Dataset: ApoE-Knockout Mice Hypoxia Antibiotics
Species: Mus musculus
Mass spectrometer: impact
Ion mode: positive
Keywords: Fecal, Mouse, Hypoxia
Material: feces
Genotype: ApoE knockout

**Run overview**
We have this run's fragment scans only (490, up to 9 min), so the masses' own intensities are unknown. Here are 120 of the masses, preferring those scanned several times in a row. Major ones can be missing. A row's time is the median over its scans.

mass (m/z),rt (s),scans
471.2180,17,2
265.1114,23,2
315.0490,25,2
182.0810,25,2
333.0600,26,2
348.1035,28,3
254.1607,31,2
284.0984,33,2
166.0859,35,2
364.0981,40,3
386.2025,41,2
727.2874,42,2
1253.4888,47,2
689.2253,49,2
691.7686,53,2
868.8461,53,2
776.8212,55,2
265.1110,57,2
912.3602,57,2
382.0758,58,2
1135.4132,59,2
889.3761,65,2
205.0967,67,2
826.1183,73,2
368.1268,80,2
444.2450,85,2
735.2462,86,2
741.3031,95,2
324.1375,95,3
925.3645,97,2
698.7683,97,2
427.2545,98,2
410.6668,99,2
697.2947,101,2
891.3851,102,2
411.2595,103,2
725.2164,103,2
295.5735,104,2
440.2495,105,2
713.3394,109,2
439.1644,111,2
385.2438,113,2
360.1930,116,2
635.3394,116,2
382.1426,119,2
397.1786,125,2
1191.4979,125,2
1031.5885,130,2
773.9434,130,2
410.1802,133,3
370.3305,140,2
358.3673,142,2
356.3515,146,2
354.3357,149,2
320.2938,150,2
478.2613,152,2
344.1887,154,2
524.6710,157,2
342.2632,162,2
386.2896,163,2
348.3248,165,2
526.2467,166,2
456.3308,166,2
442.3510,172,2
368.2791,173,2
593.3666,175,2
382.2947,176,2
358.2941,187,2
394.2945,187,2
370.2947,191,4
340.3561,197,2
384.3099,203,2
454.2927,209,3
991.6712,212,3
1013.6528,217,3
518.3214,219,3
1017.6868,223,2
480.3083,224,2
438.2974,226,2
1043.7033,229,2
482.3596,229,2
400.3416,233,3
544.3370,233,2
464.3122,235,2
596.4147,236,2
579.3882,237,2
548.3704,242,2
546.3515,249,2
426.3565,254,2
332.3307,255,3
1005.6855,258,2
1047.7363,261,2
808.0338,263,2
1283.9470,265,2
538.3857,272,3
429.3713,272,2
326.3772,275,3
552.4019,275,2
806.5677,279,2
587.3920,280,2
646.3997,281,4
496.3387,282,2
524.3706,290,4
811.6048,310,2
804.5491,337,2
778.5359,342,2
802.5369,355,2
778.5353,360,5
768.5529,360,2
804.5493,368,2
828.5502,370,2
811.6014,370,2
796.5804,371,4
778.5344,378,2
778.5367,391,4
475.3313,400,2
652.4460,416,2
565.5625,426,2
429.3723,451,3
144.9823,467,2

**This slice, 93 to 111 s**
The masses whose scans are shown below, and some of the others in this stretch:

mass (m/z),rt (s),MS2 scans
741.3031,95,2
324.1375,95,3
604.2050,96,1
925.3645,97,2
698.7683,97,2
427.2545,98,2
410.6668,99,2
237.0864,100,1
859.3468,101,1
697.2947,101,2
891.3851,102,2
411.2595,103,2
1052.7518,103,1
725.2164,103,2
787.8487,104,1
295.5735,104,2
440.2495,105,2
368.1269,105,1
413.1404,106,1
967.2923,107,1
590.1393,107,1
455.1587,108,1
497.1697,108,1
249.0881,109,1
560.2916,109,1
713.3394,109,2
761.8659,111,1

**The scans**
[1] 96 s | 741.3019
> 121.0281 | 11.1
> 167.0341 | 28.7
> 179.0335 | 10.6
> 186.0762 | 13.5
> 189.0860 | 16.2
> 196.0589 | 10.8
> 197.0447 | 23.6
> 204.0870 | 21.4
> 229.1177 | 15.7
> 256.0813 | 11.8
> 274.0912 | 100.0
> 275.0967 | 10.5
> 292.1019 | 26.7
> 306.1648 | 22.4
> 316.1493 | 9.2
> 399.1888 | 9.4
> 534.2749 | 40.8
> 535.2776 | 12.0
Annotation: Candidate ion formulas, none certain: C29H49N4O18+, score 0.13. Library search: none.

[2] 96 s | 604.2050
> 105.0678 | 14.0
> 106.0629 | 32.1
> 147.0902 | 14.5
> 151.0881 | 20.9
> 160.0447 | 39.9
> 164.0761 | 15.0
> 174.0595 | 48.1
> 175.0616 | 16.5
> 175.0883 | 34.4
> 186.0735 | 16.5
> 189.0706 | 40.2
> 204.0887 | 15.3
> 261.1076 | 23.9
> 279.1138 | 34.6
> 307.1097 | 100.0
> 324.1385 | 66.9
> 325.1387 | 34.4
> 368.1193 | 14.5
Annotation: Low-mass fragments fit 147.0902 C9H11N2+. Formula: undetermined. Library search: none.

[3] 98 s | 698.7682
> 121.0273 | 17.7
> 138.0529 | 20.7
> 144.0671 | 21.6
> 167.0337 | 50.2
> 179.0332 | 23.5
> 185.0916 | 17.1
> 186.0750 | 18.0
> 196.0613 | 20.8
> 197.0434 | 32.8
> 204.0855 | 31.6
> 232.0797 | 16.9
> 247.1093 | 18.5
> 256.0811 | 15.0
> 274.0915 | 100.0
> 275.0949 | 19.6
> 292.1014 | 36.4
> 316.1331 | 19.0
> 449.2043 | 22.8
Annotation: Formula: undetermined. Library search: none.

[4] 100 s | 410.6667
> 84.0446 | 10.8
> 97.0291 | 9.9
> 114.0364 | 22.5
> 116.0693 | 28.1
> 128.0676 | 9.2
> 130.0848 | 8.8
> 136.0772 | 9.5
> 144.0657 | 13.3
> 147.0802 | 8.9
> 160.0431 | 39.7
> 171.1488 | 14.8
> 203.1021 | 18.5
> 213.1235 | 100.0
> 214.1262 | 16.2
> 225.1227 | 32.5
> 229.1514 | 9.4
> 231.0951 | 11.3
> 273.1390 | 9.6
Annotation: Low-mass fragments fit 171.1488 C9H19N2O+, 144.0657 C6H10NO3+, 116.0693 C5H10NO2+, 84.0446 C4H6NO+. Formula: undetermined. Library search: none.

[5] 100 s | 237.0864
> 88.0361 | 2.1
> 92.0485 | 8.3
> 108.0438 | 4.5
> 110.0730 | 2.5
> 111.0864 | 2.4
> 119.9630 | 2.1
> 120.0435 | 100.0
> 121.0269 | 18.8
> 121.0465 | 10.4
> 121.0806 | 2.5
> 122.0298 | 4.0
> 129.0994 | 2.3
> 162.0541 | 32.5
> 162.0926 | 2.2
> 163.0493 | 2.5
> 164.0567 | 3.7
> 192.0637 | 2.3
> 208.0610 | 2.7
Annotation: Likely 2-[(4-acetamidobenzoyl)amino]acetic acid, CC(=O)Nc1ccc(C(=O)NCC(=O)O)cc1 (C11H12N2O4, [M+H]+).
Peak assignments:
- m/z 92.0485 C6H6N+
- m/z 108.0438 C6H6NO+
- m/z 120.0435 C7H6NO+
- m/z 121.0269 C7H5O2+
- m/z 162.0541 C9H8NO2+ (loss of C2H5NO2)
Structure candidates for C11H12N2O4 [M+H]+, most likely first:
- 2-[(4-acetamidobenzoyl)amino]acetic acid, CC(=O)Nc1ccc(C(=O)NCC(=O)O)cc1 73%
- none of these 27%

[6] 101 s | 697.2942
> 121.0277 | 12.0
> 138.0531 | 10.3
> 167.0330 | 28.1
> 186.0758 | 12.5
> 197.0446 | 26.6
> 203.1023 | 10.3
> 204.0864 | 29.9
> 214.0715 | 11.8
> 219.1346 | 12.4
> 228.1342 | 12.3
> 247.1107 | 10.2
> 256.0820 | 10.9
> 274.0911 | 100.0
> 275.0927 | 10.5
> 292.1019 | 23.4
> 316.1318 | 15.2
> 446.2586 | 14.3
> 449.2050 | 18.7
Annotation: Formula: undetermined. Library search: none.

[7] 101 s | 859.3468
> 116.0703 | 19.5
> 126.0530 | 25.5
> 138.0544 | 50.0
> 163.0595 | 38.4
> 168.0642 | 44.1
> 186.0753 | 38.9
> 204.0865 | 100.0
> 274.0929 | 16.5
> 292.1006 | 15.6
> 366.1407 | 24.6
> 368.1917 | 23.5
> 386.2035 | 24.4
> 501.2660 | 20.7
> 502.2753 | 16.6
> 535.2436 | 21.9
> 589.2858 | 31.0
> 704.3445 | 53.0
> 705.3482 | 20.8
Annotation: Mass differences fit C12H20O10 to 535.2436. Low-mass fragments fit 116.0703 C5H10NO2+. Formula: undetermined. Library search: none.

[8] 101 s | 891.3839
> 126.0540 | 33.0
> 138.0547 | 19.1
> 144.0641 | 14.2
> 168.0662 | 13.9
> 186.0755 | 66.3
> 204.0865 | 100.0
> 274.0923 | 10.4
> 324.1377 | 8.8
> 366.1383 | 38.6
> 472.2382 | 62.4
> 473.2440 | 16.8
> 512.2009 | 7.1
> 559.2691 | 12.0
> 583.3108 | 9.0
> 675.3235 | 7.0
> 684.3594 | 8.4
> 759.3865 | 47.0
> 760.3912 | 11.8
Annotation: Low-mass fragments fit 144.0641 C6H10NO3+, 138.0547 C7H8NO2+. Formula: undetermined. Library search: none.

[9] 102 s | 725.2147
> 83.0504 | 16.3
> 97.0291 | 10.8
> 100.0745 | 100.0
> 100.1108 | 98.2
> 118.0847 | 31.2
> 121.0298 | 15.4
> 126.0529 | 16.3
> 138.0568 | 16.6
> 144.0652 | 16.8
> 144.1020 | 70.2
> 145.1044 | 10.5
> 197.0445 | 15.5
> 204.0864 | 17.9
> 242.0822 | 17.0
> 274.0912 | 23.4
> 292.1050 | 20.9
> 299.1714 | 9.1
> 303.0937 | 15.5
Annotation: Low-mass fragments fit 144.1020 C7H14NO2+, 144.0652 C6H10NO3+, 118.0847 C5H12NO2+, 100.1108 C6H14N+. Formula: undetermined. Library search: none.

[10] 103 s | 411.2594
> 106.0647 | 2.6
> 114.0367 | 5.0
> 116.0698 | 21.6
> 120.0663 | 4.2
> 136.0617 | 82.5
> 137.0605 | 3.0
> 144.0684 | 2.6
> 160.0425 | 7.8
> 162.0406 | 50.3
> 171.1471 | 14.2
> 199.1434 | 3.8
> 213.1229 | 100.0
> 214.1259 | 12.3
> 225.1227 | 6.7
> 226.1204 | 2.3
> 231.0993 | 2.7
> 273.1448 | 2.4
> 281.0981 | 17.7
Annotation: Tentatively CC(C)C(N)C(=O)NC(C(=O)N1CCCC1C(=O)N1CCCC1C(=O)O)C(C)C or a related isomer (C20H34N4O5, [M+H]+). Likely class: Polypeptides.
Peak assignments:
- m/z 116.0698 C5H10NO2+
- m/z 136.0617 C7H8N2O+•
- m/z 213.1229 C10H17N2O3+
- m/z 225.1227 C11H17N2O3+
- m/z 281.0981 C12H15N3O5+•

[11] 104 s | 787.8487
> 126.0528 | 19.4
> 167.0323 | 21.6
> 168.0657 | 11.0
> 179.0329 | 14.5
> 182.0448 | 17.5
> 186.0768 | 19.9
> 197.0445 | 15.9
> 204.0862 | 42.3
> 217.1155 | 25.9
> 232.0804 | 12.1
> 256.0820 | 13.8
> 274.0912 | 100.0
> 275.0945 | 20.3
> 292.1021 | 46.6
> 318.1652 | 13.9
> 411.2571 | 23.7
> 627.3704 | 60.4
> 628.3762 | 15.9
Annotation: Low-mass fragments fit 168.0657 C8H10NO3+. Formula: undetermined. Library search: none.

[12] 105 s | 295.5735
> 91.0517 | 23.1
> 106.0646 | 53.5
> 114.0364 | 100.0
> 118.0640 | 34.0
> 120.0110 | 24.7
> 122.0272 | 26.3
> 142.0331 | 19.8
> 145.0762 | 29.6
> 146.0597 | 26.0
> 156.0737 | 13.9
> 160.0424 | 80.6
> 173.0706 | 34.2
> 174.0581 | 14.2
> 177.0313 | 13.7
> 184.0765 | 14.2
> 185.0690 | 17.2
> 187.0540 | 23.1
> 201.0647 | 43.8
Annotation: Formula: undetermined. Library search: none.

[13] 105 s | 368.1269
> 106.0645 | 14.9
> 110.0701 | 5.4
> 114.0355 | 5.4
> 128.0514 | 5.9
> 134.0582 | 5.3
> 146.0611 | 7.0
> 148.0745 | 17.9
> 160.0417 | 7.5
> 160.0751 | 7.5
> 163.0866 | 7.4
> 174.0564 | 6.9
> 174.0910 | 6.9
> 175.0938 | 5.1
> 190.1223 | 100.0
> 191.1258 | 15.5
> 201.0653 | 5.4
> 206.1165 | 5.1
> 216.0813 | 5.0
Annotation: Ion formula probably C16H22N3O5S+.
Peak assignments:
- m/z 106.0645 C7H8N+
- m/z 110.0701 C5H8N3+
- m/z 128.0514 C6H10NS+
- m/z 148.0745 C9H10NO+
- m/z 160.0417 C6H10NO2S+
- m/z 160.0751 C10H10NO+
- m/z 163.0866 C9H11N2O+
- m/z 174.0910 C11H12NO+
- m/z 190.1223 C12H16NO+
- m/z 201.0653 C11H9N2O2+
- m/z 206.1165 C12H16NO2+
Structure candidates for C16H21N3O5S [M+H]+, most likely first:
- CC1(C)SC(C(NC(=O)C(N)c2ccccc2)C(=O)O)NC1C(=O)O 39%
- CC1(C)SC(C(NC(=O)C(N)c2ccccc2)C2OO2)NC1C(=O)O 3%
- CC(C)(S)C(N=CC(NC(=O)C(N)c1ccccc1)C(=O)O)C(=O)O (in silico) 3%
- none of these 55%

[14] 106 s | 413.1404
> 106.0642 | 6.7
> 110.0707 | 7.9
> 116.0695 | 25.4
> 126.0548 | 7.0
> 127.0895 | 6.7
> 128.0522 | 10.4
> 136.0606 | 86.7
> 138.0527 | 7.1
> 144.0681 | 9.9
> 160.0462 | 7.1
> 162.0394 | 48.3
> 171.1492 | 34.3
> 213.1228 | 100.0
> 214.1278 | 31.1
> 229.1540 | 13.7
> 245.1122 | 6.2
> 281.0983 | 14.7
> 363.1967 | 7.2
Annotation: Likely N6-Threonylcarbamoyladenosine, CC(O)C(NC(=O)Nc1ncnc2c1ncn2C1OC(CO)C(O)C1O)C(=O)O (C15H20N6O8, [M+H]+).
Peak assignments:
- m/z 106.0642 C7H8N+
- m/z 110.0707 C5H8N3+
- m/z 116.0695 C5H10NO2+
- m/z 126.0548 C6H8NO2+
- m/z 213.1228 C10H17N2O3+
- m/z 281.0983 C10H13N6O4+
Structure candidates for C15H20N6O8 [M+H]+, most likely first:
- N6-Threonylcarbamoyladenosine, CC(O)C(NC(=O)Nc1ncnc2c1ncn2C1OC(CO)C(O)C1O)C(=O)O 76%
- none of these 24%

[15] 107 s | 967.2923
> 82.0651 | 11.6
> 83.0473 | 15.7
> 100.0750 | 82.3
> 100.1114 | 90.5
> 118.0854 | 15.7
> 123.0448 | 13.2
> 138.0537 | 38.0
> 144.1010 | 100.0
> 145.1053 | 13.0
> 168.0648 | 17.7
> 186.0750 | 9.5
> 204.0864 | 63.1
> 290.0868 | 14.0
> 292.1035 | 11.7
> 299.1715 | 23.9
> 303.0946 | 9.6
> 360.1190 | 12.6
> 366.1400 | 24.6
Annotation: Low-mass fragments fit 118.0854 C5H12NO2+, 100.1114 C6H14N+, 82.0651 C5H8N+. Formula: undetermined. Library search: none.

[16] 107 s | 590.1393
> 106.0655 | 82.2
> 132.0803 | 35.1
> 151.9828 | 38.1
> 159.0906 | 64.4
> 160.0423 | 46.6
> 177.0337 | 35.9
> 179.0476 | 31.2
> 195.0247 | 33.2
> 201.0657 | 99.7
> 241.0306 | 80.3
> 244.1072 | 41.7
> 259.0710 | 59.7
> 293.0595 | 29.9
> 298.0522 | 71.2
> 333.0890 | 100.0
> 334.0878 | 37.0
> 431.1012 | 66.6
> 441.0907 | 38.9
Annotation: Likely formula C22H31N5O8S3 ([M+H]+, ion C22H32N5O8S3+).
Peak assignments:
- m/z 106.0655 C7H8N+
- m/z 132.0803 C9H10N+
- m/z 159.0906 C10H11N2+
- m/z 160.0423 C6H10NO2S+
- m/z 201.0657 C11H9N2O2+
Structure candidates for C22H31N5O8S3 [M+H]+, most likely first:
- CC1(C)SC(C(NC(=O)C(N)c2ccccc2)C(=O)NC(CSSCC(N)C(=O)O)C(=O)O)NC1C(=O)O (in silico) 21%
- none of these 79%

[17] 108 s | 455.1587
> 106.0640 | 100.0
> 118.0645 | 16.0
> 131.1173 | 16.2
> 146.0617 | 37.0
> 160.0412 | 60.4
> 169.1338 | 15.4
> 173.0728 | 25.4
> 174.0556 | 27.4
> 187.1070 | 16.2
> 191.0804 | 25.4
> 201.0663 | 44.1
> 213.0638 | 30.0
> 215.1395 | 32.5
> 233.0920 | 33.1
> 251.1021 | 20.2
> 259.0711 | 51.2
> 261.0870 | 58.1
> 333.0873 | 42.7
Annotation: Likely formula C19H26N4O7S ([M+H]+, ion C19H27N4O7S+).
Peak assignments:
- m/z 106.0640 C7H8N+
- m/z 118.0645 C8H8N+
- m/z 131.1173 C6H15N2O+
- m/z 160.0412 C6H10NO2S+
- m/z 169.1338 C9H17N2O+
- m/z 173.0728 C7H13N2OS+
- m/z 187.1070 C8H15N2O3+
- m/z 191.0804 C10H11N2O2+
- m/z 201.0663 C11H9N2O2+
- m/z 215.1395 C13H17N3+•
- m/z 233.0920 C12H13N2O3+
- m/z 251.1021 C12H15N2O4+
- m/z 261.0870 C13H13N2O4+
- m/z 333.0873 C16H17N2O4S+
Structure candidates for C19H26N4O7S [M+H]+, most likely first:
- CC1(C)SC(C(NC(=O)C(N)c2ccccc2)C(=O)NC(CO)C(=O)O)NC1C(=O)O (in silico) 15%
- none of these 85%

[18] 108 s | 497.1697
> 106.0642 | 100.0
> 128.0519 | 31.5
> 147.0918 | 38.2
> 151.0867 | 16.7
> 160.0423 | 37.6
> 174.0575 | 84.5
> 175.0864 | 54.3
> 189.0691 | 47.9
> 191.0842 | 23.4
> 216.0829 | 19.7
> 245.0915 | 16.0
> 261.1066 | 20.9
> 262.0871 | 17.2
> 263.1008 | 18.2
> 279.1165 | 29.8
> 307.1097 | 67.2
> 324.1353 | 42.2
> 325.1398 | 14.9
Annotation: Likely calcium adduct ion: CaC17H35N3O9S+.

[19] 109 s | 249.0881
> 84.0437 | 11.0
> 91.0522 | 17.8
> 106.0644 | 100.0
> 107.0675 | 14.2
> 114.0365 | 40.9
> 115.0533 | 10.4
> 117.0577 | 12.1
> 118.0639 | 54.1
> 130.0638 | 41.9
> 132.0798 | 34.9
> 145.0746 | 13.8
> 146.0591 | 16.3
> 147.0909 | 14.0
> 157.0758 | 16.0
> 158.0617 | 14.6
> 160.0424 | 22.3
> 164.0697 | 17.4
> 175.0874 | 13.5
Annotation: Mass differences fit C2H2O3 to 175.0874. Low-mass fragments fit 147.0909 C9H11N2+, 145.0746 C9H9N2+, 132.0798 C9H10N+, 130.0638 C9H8N+, 118.0639 C8H8N+, 115.0533 C9H7+, 106.0644 C7H8N+, 84.0437 C4H6NO+. Formula: undetermined. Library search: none.

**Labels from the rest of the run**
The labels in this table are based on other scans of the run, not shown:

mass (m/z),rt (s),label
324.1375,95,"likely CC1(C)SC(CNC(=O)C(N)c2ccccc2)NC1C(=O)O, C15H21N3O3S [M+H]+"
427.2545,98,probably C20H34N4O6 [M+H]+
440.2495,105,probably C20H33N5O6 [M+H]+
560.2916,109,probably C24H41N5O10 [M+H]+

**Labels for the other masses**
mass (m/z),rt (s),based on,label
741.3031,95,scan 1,not assigned
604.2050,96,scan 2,not assigned
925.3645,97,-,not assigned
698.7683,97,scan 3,not assigned
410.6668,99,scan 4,not assigned
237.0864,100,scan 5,"likely 2-[(4-acetamidobenzoyl)amino]acetic acid, C11H12N2O4 [M+H]+"
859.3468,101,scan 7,not assigned
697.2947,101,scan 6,not assigned
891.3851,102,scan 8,not assigned
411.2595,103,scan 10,"tentatively CC(C)C(N)C(=O)NC(C(=O)N1CCCC1C(=O)N1CCCC1C(=O)O)C(C)C or an isomer, C20H34N4O5 [M+H]+"
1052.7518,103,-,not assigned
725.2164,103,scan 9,not assigned
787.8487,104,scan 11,not assigned
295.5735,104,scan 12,not assigned
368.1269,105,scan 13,tentatively C16H22N3O5S+
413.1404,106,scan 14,"likely N6-Threonylcarbamoyladenosine, C15H20N6O8 [M+H]+"
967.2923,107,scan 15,not assigned
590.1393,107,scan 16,probably C22H31N5O8S3 [M+H]+
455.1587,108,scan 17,probably C19H26N4O7S [M+H]+
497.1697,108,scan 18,probably a calcium adduct ion
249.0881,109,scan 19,not assigned
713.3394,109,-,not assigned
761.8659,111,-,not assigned